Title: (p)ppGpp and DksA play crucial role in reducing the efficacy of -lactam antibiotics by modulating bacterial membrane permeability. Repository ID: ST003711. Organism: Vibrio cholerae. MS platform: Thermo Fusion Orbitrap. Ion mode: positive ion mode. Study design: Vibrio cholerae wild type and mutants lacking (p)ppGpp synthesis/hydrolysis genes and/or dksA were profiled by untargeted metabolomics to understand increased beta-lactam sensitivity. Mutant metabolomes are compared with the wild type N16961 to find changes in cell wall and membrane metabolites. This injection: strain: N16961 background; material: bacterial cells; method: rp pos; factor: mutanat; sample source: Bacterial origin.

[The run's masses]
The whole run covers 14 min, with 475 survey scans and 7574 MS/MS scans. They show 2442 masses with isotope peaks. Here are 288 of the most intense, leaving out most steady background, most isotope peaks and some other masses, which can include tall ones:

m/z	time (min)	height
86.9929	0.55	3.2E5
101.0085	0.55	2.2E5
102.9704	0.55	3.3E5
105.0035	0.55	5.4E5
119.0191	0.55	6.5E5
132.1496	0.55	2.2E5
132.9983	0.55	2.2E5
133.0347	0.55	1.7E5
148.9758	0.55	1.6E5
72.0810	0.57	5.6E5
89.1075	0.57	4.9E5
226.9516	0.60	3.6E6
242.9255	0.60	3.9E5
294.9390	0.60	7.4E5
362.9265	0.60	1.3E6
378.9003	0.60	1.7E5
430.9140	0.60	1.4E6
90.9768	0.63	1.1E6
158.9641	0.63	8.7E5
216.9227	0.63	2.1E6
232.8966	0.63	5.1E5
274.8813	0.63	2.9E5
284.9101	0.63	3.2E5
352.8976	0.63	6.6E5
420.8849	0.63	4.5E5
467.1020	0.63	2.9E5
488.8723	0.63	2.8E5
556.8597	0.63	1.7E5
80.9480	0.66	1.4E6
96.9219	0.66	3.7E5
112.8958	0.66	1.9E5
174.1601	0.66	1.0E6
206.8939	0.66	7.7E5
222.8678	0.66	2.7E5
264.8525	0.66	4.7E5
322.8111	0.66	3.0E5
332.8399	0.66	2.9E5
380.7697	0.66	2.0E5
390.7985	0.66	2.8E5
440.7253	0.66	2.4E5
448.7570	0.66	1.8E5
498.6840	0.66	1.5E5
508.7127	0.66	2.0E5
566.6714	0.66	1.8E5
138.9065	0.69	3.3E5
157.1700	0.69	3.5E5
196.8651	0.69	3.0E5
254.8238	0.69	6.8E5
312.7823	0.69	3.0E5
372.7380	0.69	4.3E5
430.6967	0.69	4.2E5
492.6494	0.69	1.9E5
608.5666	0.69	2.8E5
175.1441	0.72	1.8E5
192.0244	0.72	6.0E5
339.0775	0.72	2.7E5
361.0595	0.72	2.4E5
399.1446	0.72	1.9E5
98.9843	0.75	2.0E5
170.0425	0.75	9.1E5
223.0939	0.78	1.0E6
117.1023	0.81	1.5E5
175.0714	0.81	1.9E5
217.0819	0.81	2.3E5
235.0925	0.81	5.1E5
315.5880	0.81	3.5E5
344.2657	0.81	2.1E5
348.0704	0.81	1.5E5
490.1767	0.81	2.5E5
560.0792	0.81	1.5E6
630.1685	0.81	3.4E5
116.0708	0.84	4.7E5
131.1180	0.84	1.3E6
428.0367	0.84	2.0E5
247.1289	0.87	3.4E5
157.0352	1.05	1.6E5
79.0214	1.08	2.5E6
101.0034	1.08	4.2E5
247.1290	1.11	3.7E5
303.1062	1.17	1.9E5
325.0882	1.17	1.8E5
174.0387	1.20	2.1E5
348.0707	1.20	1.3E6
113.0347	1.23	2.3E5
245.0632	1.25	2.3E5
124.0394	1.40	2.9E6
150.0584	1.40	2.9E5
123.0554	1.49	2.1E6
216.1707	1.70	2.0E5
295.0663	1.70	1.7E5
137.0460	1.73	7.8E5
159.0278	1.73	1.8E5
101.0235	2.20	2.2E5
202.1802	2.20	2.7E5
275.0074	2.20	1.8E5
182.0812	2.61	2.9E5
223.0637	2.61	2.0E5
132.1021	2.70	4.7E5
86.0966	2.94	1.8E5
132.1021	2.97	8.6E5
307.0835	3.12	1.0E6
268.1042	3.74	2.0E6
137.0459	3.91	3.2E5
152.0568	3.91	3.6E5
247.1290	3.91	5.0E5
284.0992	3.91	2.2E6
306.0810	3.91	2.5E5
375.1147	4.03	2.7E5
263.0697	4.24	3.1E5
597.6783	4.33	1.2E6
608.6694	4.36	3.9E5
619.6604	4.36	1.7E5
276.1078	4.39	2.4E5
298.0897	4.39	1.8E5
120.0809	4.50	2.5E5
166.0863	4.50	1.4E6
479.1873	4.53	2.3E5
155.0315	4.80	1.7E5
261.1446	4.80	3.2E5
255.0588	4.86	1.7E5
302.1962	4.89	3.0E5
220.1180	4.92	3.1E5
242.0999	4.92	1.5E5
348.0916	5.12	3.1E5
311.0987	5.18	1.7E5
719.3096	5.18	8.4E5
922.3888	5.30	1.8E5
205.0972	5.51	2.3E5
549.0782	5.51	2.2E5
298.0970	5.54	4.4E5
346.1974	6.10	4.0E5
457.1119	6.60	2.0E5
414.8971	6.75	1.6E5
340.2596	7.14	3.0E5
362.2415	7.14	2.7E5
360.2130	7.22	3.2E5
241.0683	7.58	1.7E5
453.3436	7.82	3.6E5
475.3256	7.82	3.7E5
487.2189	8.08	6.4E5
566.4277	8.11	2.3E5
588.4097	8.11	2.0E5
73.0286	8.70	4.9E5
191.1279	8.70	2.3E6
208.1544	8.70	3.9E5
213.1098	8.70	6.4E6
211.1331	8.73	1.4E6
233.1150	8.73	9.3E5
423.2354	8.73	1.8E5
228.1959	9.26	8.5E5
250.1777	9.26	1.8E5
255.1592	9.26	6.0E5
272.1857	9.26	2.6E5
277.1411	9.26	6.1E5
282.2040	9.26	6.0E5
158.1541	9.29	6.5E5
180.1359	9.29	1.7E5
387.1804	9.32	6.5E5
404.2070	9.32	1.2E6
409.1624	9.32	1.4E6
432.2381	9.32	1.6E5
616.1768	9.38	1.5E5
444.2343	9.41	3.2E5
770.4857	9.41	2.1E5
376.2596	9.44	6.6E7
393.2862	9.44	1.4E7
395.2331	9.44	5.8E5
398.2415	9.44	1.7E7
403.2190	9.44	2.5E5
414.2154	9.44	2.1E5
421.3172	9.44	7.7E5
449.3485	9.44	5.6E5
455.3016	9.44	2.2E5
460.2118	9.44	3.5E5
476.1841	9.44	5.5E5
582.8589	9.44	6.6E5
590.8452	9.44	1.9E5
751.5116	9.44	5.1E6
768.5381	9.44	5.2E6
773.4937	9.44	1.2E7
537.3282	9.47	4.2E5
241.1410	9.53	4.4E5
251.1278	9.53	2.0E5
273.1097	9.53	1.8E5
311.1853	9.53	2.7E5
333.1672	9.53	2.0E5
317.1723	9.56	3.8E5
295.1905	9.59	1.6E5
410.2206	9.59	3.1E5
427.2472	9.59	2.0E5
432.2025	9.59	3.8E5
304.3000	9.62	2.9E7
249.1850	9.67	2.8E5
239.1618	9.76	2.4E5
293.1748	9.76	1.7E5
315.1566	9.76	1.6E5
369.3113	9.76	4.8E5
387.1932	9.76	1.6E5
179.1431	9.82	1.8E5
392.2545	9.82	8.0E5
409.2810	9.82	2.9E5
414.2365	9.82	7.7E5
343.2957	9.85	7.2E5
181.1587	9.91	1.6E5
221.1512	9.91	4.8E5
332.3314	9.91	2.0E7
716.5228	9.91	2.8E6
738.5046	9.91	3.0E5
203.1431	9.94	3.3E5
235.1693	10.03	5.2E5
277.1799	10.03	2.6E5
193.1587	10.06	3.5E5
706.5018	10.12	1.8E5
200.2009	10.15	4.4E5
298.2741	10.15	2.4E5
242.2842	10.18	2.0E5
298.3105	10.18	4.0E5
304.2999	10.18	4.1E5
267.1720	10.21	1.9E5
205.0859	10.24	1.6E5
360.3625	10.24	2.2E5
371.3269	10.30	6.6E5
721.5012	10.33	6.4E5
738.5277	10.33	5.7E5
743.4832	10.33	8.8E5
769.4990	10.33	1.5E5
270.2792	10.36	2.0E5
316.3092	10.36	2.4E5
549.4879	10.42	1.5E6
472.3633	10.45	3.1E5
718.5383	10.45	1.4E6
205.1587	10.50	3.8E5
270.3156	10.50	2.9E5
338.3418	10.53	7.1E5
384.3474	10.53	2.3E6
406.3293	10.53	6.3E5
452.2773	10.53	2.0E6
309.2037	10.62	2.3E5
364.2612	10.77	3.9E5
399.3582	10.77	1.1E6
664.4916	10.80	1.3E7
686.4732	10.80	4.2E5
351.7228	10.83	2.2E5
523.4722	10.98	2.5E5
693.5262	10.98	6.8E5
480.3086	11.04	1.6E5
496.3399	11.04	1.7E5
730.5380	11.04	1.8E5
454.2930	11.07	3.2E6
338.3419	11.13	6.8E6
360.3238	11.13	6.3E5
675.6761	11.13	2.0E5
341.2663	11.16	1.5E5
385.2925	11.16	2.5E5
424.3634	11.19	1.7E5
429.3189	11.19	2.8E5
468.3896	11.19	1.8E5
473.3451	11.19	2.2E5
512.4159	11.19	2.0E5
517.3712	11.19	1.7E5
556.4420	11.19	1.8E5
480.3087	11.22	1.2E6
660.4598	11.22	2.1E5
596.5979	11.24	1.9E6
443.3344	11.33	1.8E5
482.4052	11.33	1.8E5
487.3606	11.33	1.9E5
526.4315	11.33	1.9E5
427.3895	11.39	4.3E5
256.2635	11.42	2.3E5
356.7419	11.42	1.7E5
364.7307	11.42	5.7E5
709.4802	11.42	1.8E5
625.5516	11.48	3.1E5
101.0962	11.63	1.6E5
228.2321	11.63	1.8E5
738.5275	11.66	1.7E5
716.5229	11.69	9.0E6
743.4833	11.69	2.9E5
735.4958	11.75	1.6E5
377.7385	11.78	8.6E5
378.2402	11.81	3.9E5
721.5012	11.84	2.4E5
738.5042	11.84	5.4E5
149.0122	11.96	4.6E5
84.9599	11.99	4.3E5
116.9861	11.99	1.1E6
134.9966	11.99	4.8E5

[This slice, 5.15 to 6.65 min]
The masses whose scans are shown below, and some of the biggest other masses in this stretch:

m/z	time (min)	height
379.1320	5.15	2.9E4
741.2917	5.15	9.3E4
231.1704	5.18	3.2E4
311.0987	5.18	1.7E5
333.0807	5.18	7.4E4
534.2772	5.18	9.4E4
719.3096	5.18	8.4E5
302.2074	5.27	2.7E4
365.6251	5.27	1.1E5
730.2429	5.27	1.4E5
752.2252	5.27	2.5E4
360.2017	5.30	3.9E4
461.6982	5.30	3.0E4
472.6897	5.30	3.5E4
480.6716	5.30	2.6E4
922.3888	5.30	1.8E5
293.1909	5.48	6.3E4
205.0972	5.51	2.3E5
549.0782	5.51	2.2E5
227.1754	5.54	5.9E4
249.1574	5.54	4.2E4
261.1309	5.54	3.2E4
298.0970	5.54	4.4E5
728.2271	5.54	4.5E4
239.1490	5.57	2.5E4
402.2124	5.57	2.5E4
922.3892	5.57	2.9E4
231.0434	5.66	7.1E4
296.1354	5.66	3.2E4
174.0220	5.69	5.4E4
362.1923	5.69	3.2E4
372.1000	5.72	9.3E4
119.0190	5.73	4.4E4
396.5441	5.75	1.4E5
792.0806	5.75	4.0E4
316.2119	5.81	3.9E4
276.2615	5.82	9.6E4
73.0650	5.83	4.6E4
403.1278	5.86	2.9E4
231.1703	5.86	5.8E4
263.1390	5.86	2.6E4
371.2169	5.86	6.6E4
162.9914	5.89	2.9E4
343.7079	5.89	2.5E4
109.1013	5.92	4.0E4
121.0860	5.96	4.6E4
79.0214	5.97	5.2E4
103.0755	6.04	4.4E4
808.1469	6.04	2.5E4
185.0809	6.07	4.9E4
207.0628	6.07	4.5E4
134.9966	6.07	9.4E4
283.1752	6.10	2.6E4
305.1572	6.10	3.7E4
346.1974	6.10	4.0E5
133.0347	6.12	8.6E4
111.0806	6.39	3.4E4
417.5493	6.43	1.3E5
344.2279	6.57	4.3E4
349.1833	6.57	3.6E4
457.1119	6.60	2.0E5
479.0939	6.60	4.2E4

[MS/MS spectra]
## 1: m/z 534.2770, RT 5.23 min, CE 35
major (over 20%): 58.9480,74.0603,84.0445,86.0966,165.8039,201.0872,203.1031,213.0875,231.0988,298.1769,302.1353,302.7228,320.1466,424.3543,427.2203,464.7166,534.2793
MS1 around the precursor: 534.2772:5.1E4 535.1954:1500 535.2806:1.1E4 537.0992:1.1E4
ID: C22H40N5O10+; most likely C22H39N5O10 as [M+H]+. No structure assigned.
Fragment ions: 74.0603 C3H8NO+; 84.0445 C4H6NO+; 86.0966 C5H12N+; 201.0872 C8H13N2O4+; 203.1031 C8H15N2O4+; 213.0875 C9H13N2O4+; 231.0988 C9H15N2O5+; 298.1769 C14H24N3O4+; 302.1353 C12H20N3O6+; 320.1466 C12H22N3O7+; 427.2203 C19H31N4O7+ (loss of C3H9NO3); 534.2793 C22H40N5O10+ precursor

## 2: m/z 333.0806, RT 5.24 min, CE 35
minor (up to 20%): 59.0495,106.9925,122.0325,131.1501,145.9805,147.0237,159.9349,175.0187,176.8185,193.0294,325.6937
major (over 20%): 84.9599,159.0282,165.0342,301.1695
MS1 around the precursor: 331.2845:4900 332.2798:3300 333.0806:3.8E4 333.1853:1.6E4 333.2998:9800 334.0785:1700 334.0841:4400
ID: The ion is C12H14N4NaO6+. Another ion of the same compound would help confirm this.

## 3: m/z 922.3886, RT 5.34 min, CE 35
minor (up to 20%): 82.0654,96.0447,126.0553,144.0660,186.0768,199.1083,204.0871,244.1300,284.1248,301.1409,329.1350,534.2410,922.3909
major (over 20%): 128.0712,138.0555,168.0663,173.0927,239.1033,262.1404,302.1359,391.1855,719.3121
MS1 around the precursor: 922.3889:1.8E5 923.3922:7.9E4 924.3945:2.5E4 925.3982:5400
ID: Level 3: C37H59N7O20 | [M+H]+ | (NAG)(anNAM)-AemA or isomer | OCC1OC(OC2C3COC(O3)C(NC(C)=O)C2OC(C)C(=O)NC(C)C(=O)NC(CCC(=O)NC(CCCC(N)C(=O)O)C(=O)NC(C)C(=O)O)C(=O)O)C(NC(C)=O)C(O)C1O.
Fragment ions: 126.0553 C6H8NO2+; 128.0712 C6H10NO2+; 138.0555 C7H8NO2+; 144.0660 C6H10NO3+; 168.0663 C8H10NO3+; 173.0927 C7H13N2O3+; 186.0768 C8H12NO4+; 199.1083 C9H15N2O3+; 204.0871 C8H14NO5+; 239.1033 C11H15N2O4+; 244.1300 C10H18N3O4+; 262.1404 C10H20N3O5+; 284.1248 C12H18N3O5+; 301.1409 C13H21N2O6+; 302.1359 C12H20N3O6+; 922.3909 C37H60N7O20+ precursor

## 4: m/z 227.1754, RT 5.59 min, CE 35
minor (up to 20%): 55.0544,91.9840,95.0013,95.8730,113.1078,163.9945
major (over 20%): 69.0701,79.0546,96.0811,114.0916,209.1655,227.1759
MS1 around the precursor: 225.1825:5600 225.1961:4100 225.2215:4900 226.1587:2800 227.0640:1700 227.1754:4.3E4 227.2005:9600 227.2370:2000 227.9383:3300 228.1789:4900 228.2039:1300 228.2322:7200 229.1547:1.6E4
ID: The ion is C12H23N2O2+.
Fragment ions: 55.0544 C4H7+ (loss of C8H16N2O2); 69.0701 C5H9+ (loss of C7H14N2O2); 79.0546 C6H7+ (loss of C6H16N2O2); 96.0811 C6H10N+ (loss of C6H13NO2); 113.1078 C6H13N2+ (loss of C6H10O2); 114.0916 C6H12NO+ (loss of C6H11NO); 209.1655 C12H21N2O+ (loss of H2O); 227.1759 C12H23N2O2+ precursor

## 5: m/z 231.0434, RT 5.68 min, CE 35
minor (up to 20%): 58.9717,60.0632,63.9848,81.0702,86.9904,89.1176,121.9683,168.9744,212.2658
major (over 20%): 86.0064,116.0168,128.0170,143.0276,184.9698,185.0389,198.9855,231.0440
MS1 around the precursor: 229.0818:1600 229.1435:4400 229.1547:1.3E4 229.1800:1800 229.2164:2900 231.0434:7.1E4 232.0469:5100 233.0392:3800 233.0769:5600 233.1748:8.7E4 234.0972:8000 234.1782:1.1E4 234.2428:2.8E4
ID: Neutral losses: CH2O2 to 185.0389. Formula candidates: C8H11N2O4S+, score 0.96. Top candidate: [M+H]+ of C8H10N2O4S. If C8H11N2O4S+: peaks explained: 185.0389 C7H9N2O2S+, 143.0276 C5H7N2OS+, 128.0170 C5H6NOS+, 116.0168 C4H6NOS+, 86.9904 C3H3OS+, 86.0064 C3H4NS+, 81.0702 C6H9+. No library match.

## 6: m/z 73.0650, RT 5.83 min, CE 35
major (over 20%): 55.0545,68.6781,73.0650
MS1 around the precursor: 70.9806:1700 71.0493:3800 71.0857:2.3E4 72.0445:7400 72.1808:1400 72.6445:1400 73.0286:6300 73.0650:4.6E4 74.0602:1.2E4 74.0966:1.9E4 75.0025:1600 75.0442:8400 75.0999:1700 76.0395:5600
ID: The ion is C4H9O+. A better scan would help confirm this.
Fragment ions: 55.0545 C4H7+ (loss of H2O); 73.0650 C4H9O+ precursor
Ranked candidates for C4H8O [M+H]+: 2-methylpropanal, CC(C)C=O (13%); Butanone, CCC(C)=O (7%); Butanal, CCCC=O (3%); none of these (77%)

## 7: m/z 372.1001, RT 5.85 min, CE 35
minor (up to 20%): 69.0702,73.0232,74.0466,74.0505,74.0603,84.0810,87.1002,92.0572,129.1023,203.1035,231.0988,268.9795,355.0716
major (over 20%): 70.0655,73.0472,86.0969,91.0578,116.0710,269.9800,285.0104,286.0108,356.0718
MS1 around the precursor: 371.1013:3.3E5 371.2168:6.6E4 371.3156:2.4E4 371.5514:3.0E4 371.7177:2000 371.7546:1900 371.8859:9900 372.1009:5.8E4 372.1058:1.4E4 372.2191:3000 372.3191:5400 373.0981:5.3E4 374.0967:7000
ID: Low-mass fragments fit 116.0710 C5H10NO2+, 86.0969 C5H12N+, 84.0810 C5H10N+, 74.0603 C3H8NO+, 70.0655 C4H8N+, 69.0702 C5H9+. No formula scored well. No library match. The spectrum may be mixed.

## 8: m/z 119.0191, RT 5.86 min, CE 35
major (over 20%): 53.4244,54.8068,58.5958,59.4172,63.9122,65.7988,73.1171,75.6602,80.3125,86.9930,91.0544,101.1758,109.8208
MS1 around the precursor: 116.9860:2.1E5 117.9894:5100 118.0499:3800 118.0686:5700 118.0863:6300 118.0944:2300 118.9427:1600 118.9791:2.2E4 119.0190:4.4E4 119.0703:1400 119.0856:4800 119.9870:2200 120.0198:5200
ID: Reads as magnesium adduct ion (MgC2H7O4+). A better scan would help confirm this.

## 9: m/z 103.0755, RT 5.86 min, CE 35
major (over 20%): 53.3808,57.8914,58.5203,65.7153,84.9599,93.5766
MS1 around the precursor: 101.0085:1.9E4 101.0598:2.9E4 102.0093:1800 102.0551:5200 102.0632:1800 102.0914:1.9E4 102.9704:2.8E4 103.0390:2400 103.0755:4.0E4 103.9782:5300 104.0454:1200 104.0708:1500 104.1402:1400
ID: Best ion formula, uncertain: C5H11O2+. A better scan would help confirm this. Some main peaks are unassigned, so the spectrum may be mixed.

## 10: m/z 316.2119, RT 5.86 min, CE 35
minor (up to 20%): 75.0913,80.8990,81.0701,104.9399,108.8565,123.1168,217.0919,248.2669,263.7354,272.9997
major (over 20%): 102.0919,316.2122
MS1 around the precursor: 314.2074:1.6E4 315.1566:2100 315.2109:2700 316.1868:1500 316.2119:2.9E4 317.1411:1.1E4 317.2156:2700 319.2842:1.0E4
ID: C16H30NO5+; most likely C16H29NO5 as [M+H]+. No structure assigned. A better scan would help confirm this.
Fragment ions: 81.0701 C6H9+; 102.0919 C5H12NO+; 123.1168 C9H15+ (loss of C7H15NO5); 316.2122 C16H30NO5+ precursor
Ranked candidates for C16H29NO5 [M+H]+: COC(=O)CCC(=O)OCCN1C(C)(C)CC(O)CC1(C)C (9%); CC1(C)CC(OC(=O)CCCC(=O)O)CC(C)(C)N1CCO (in silico) (3%); none of these (88%)

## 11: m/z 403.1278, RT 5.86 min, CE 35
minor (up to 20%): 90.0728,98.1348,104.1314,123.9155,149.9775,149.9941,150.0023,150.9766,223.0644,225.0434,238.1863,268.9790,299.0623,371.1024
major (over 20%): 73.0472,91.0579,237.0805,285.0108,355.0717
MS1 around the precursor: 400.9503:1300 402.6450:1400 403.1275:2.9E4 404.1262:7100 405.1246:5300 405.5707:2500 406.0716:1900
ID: Reads as siloxane background ion.

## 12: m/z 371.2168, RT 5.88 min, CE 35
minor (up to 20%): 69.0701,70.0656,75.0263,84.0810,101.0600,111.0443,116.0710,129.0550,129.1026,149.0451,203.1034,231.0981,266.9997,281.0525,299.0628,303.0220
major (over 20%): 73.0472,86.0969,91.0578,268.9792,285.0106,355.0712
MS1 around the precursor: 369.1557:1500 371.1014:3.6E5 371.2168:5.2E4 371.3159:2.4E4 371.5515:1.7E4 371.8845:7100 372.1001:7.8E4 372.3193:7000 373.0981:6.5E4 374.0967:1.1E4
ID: Reads as multiply charged ion. Another ion of the same compound would help confirm this. The spectrum may be mixed.

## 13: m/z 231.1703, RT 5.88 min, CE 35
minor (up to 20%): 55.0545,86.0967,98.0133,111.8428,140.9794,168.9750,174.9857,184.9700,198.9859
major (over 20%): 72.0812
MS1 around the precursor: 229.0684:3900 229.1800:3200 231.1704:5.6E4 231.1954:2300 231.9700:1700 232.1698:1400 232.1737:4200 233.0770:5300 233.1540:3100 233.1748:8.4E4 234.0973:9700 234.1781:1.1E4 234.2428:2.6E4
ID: Best ion formula, uncertain: C11H23N2O3+. Class: Carboxylic acids and derivatives. A better scan would help confirm this.
Fragment ions: 55.0545 C4H7+ (loss of C7H16N2O3); 72.0812 C4H10N+ (loss of C7H13NO3)
Ranked candidates for C11H22N2O3 [M+H]+: ValylIsoleucine, CCC(C)C(NC(=O)C(N)C(C)C)C(=O)O (9%); Valylleucine, CC(C)CC(NC(=O)C(N)C(C)C)C(=O)O (3%); none of these (88%)

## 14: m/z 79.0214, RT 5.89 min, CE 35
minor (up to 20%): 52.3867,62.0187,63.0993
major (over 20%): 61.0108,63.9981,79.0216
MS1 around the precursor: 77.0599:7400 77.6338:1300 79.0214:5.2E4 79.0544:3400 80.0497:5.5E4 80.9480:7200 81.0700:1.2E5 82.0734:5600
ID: [M+H]+ of C2H6OS: Dimethyl sulfoxide, C[S+](C)[O-].
Fragment ions: 61.0108 C2H5S+ (loss of H2O); 79.0216 C2H7OS+ precursor
Ranked candidates for C2H6OS [M+H]+: Dimethyl sulfoxide, C[S+](C)[O-] (90%); none of these (10%)

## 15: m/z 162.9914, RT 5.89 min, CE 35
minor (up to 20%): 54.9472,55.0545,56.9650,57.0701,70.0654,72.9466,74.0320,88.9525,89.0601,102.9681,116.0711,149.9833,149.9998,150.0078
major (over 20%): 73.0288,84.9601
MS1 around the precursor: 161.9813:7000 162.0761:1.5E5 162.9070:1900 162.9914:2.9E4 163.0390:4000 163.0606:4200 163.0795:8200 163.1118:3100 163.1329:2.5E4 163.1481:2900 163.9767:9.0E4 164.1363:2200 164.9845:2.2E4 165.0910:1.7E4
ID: No formula scored well. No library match. The spectrum may be mixed.

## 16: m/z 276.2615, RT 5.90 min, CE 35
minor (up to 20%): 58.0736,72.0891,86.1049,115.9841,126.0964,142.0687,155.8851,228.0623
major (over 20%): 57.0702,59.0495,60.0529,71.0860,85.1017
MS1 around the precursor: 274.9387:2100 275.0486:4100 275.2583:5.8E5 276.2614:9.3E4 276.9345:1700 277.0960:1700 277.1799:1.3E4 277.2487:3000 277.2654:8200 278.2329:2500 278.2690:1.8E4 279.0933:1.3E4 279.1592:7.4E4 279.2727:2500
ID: C16H35O3+; most likely C16H34O3 as [M+H]+. No structure assigned. The selected precursor is its M+1 isotope peak.

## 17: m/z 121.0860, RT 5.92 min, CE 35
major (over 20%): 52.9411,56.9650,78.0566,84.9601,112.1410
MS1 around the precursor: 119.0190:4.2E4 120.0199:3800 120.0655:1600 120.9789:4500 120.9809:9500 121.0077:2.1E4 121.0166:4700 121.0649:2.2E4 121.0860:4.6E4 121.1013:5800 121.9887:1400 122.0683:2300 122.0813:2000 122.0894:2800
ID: Best ion formula, uncertain: C5H13O3+. Some main peaks are unassigned, so the spectrum may be mixed. The spectrum may be mixed.

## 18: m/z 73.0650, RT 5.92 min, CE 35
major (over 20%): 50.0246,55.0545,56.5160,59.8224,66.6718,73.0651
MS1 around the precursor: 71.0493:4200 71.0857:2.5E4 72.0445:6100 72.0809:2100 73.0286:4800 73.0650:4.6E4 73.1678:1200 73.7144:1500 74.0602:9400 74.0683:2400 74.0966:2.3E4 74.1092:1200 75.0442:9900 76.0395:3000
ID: C4H9O+; most likely C4H8O as [M+H]+. No structure assigned.

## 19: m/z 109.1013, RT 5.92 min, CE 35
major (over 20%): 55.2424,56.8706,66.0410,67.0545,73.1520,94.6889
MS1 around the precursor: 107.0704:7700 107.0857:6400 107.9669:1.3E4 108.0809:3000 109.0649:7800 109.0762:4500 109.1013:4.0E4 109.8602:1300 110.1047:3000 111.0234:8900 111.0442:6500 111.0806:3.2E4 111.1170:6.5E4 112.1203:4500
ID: The ion is C8H13+. A better scan would help confirm this. Some main peaks are unassigned, so the spectrum may be mixed.

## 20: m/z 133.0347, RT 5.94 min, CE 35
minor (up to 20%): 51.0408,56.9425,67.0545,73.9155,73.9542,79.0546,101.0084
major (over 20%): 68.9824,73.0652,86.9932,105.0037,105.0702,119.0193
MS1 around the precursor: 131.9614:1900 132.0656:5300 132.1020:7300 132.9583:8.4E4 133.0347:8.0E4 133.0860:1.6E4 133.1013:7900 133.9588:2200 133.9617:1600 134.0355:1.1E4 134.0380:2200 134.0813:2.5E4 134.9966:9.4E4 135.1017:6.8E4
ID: Reads as magnesium adduct ion (MgC3H9O4+). The spectrum may be mixed.

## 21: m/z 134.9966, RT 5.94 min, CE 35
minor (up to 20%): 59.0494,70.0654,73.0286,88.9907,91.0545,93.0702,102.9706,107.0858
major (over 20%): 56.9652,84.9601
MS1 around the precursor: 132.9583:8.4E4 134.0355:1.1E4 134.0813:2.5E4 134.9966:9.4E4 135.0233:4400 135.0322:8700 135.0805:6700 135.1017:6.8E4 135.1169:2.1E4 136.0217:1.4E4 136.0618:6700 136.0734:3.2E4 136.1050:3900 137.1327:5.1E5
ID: Reads as calcium adduct ion (CaC2H7O4+). The spectrum may be mixed.

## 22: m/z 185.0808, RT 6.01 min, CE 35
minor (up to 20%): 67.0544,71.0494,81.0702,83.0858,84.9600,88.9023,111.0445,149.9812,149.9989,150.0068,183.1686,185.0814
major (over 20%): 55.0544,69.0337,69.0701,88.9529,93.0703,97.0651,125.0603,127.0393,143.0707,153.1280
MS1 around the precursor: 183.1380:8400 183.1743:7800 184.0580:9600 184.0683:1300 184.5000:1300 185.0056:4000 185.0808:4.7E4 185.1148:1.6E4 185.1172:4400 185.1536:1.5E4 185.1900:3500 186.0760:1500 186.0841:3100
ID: The ion is C9H13O4+.
Fragment ions: 55.0544 C4H7+ (loss of C5H6O4); 67.0544 C5H7+ (loss of C4H6O4); 69.0337 C4H5O+ (loss of C5H8O3); 69.0701 C5H9+ (loss of C4H4O4); 71.0494 C4H7O+ (loss of C5H6O3); 81.0702 C6H9+ (loss of C3H4O4); 83.0858 C6H11+ (loss of C3H2O4); 93.0703 C7H9+ (loss of C2H4O4); 97.0651 C6H9O+ (loss of C3H4O3); 111.0445 C6H7O2+ (loss of C3H6O2); 125.0603 C7H9O2+ (loss of C2H4O2); 127.0393 C6H7O3+ (loss of C3H6O); 143.0707 C7H11O3+ (loss of C2H2O); 185.0814 C9H13O4+ precursor

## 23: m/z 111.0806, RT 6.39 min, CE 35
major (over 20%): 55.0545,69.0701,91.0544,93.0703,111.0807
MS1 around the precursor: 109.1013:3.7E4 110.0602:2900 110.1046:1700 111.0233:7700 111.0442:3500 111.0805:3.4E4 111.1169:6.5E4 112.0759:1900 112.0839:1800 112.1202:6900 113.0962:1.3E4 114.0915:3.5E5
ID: C7H11O+; most likely C7H10O as [M+H]+. No structure assigned.
Fragment ions: 55.0545 C4H7+ (loss of C3H4O); 69.0701 C5H9+ (loss of C2H2O); 93.0703 C7H9+ (loss of H2O); 111.0807 C7H11O+ precursor

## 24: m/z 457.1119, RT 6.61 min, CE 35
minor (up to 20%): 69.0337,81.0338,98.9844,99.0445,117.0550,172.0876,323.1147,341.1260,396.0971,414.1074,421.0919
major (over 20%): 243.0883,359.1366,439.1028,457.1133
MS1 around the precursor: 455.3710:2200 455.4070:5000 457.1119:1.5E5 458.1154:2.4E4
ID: C17H21N4O9P, seen as [M+H]+. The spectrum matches flavin mononucleotide, Cc1cc2nc3c(O)nc(=O)nc-3n(CC(O)C(O)C(O)COP(=O)(O)O)c2cc1C (MSI level 2). Isomers are not excluded.
Fragment ions: 69.0337 C4H5O+; 81.0338 C5H5O+; 98.9844 H4O4P+; 99.0445 C5H7O2+; 117.0550 C5H9O3+; 172.0876 C10H10N3+; 359.1366 C17H19N4O5+ from *CC(O)C(O)C(O)Cn1c2nc(=O)nc(O)c-2nc2cc(C)c(C)cc21; 396.0971 C16H19N3O7P+ (loss of CH3NO2); 414.1074 C16H21N3O8P+ (loss of HNCO); 421.0919 C17H18N4O7P+ (loss of 2 H2O); 439.1028 C17H20N4O8P+ (loss of H2O); 457.1133 C17H22N4O9P+ precursor

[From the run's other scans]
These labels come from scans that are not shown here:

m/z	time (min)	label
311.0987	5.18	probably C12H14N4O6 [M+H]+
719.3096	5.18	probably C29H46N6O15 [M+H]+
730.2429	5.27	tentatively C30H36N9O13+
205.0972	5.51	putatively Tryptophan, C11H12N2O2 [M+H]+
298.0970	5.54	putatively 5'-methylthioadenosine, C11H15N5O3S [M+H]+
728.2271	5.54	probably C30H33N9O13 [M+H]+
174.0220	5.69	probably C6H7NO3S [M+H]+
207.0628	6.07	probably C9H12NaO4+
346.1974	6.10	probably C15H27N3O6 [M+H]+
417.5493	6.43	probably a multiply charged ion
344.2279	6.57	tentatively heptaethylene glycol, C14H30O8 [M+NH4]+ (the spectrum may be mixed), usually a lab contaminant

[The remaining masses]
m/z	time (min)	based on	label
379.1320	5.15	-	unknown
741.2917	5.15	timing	probably [M+Na]+ of the molecule that gives 719.3096 (C29H46N6O15)
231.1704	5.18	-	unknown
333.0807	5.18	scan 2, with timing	probably [M+Na]+ of the molecule that gives 311.0987 (C12H14N4O6)
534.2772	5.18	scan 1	probably C22H39N5O10 [M+H]+
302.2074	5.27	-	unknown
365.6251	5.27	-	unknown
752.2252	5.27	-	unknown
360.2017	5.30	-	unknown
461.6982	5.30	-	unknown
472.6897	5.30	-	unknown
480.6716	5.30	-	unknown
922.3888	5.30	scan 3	tentatively (NAG)(anNAM)-AemA or an isomer, C37H59N7O20 [M+H]+
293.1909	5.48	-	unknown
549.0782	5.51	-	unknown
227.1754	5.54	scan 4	C12H23N2O2+
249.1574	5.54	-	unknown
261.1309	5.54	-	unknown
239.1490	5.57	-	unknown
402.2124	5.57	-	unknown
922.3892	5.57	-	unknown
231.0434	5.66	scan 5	unknown
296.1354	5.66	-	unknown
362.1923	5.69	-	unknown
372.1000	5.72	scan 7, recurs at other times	unknown (perhaps background, or a peak's tail)
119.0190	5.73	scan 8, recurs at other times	probably a magnesium adduct ion (perhaps background, or a peak's tail)
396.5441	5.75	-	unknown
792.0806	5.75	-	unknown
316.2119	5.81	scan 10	probably C16H29NO5 [M+H]+
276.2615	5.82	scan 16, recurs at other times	perhaps an isotope peak of C16H35O3+ (perhaps background, or a peak's tail)
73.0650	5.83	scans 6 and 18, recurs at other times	probably C4H8O [M+H]+ (perhaps background, or a peak's tail)
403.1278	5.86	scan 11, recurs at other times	probably a siloxane background ion (perhaps background, or a peak's tail)
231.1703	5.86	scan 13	tentatively C11H23N2O3+
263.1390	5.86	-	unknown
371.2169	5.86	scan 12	probably a multiply charged ion
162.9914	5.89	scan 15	unknown
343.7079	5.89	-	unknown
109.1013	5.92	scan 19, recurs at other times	probably C8H13+ (the spectrum may be mixed) (perhaps background, or a peak's tail)
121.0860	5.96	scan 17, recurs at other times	tentatively C5H13O3+ (the spectrum may be mixed) (perhaps background, or a peak's tail)
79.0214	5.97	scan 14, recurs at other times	Dimethyl sulfoxide, C2H6OS [M+H]+, usually a lab contaminant (perhaps background, or a peak's tail)
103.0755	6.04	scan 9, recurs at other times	tentatively C5H11O2+ (the spectrum may be mixed) (perhaps background, or a peak's tail)
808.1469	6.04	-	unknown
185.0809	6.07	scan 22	C9H13O4+
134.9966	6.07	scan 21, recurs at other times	probably a calcium adduct ion (perhaps background, or a peak's tail)
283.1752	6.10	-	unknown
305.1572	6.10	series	likely an ethoxylated polymer, one of a series with steps of C2H4O
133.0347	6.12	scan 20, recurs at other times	probably a magnesium adduct ion (perhaps background, or a peak's tail)
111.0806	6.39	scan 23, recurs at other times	probably C7H10O [M+H]+ (perhaps background, or a peak's tail)
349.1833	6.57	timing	probably [M+Na]+ of the molecule that gives 344.2279 (tentatively heptaethylene glycol), usually a lab contaminant
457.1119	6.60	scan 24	putatively flavin mononucleotide, C17H21N4O9P [M+H]+
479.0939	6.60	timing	probably [M+Na]+ of the molecule that gives 457.1119 (putatively flavin mononucleotide)

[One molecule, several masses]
- At 5.18 min, 2 masses probably come from one molecule, C29H46N6O15: 719.3096 [M+H]+ and 741.2917 [M+Na]+.
- At 5.18 min, 2 masses probably come from one molecule, C12H14N4O6: 311.0987 [M+H]+ and 333.0807 [M+Na]+.
- At 6.57 min, 2 masses probably come from one molecule, tentatively heptaethylene glycol (C14H30O8), usually a lab contaminant: 344.2279 [M+NH4]+ and 349.1833 [M+Na]+.
- At 6.60 min, 2 masses probably come from one molecule, putatively flavin mononucleotide (C17H21N4O9P): 457.1119 [M+H]+ and 479.0939 [M+Na]+.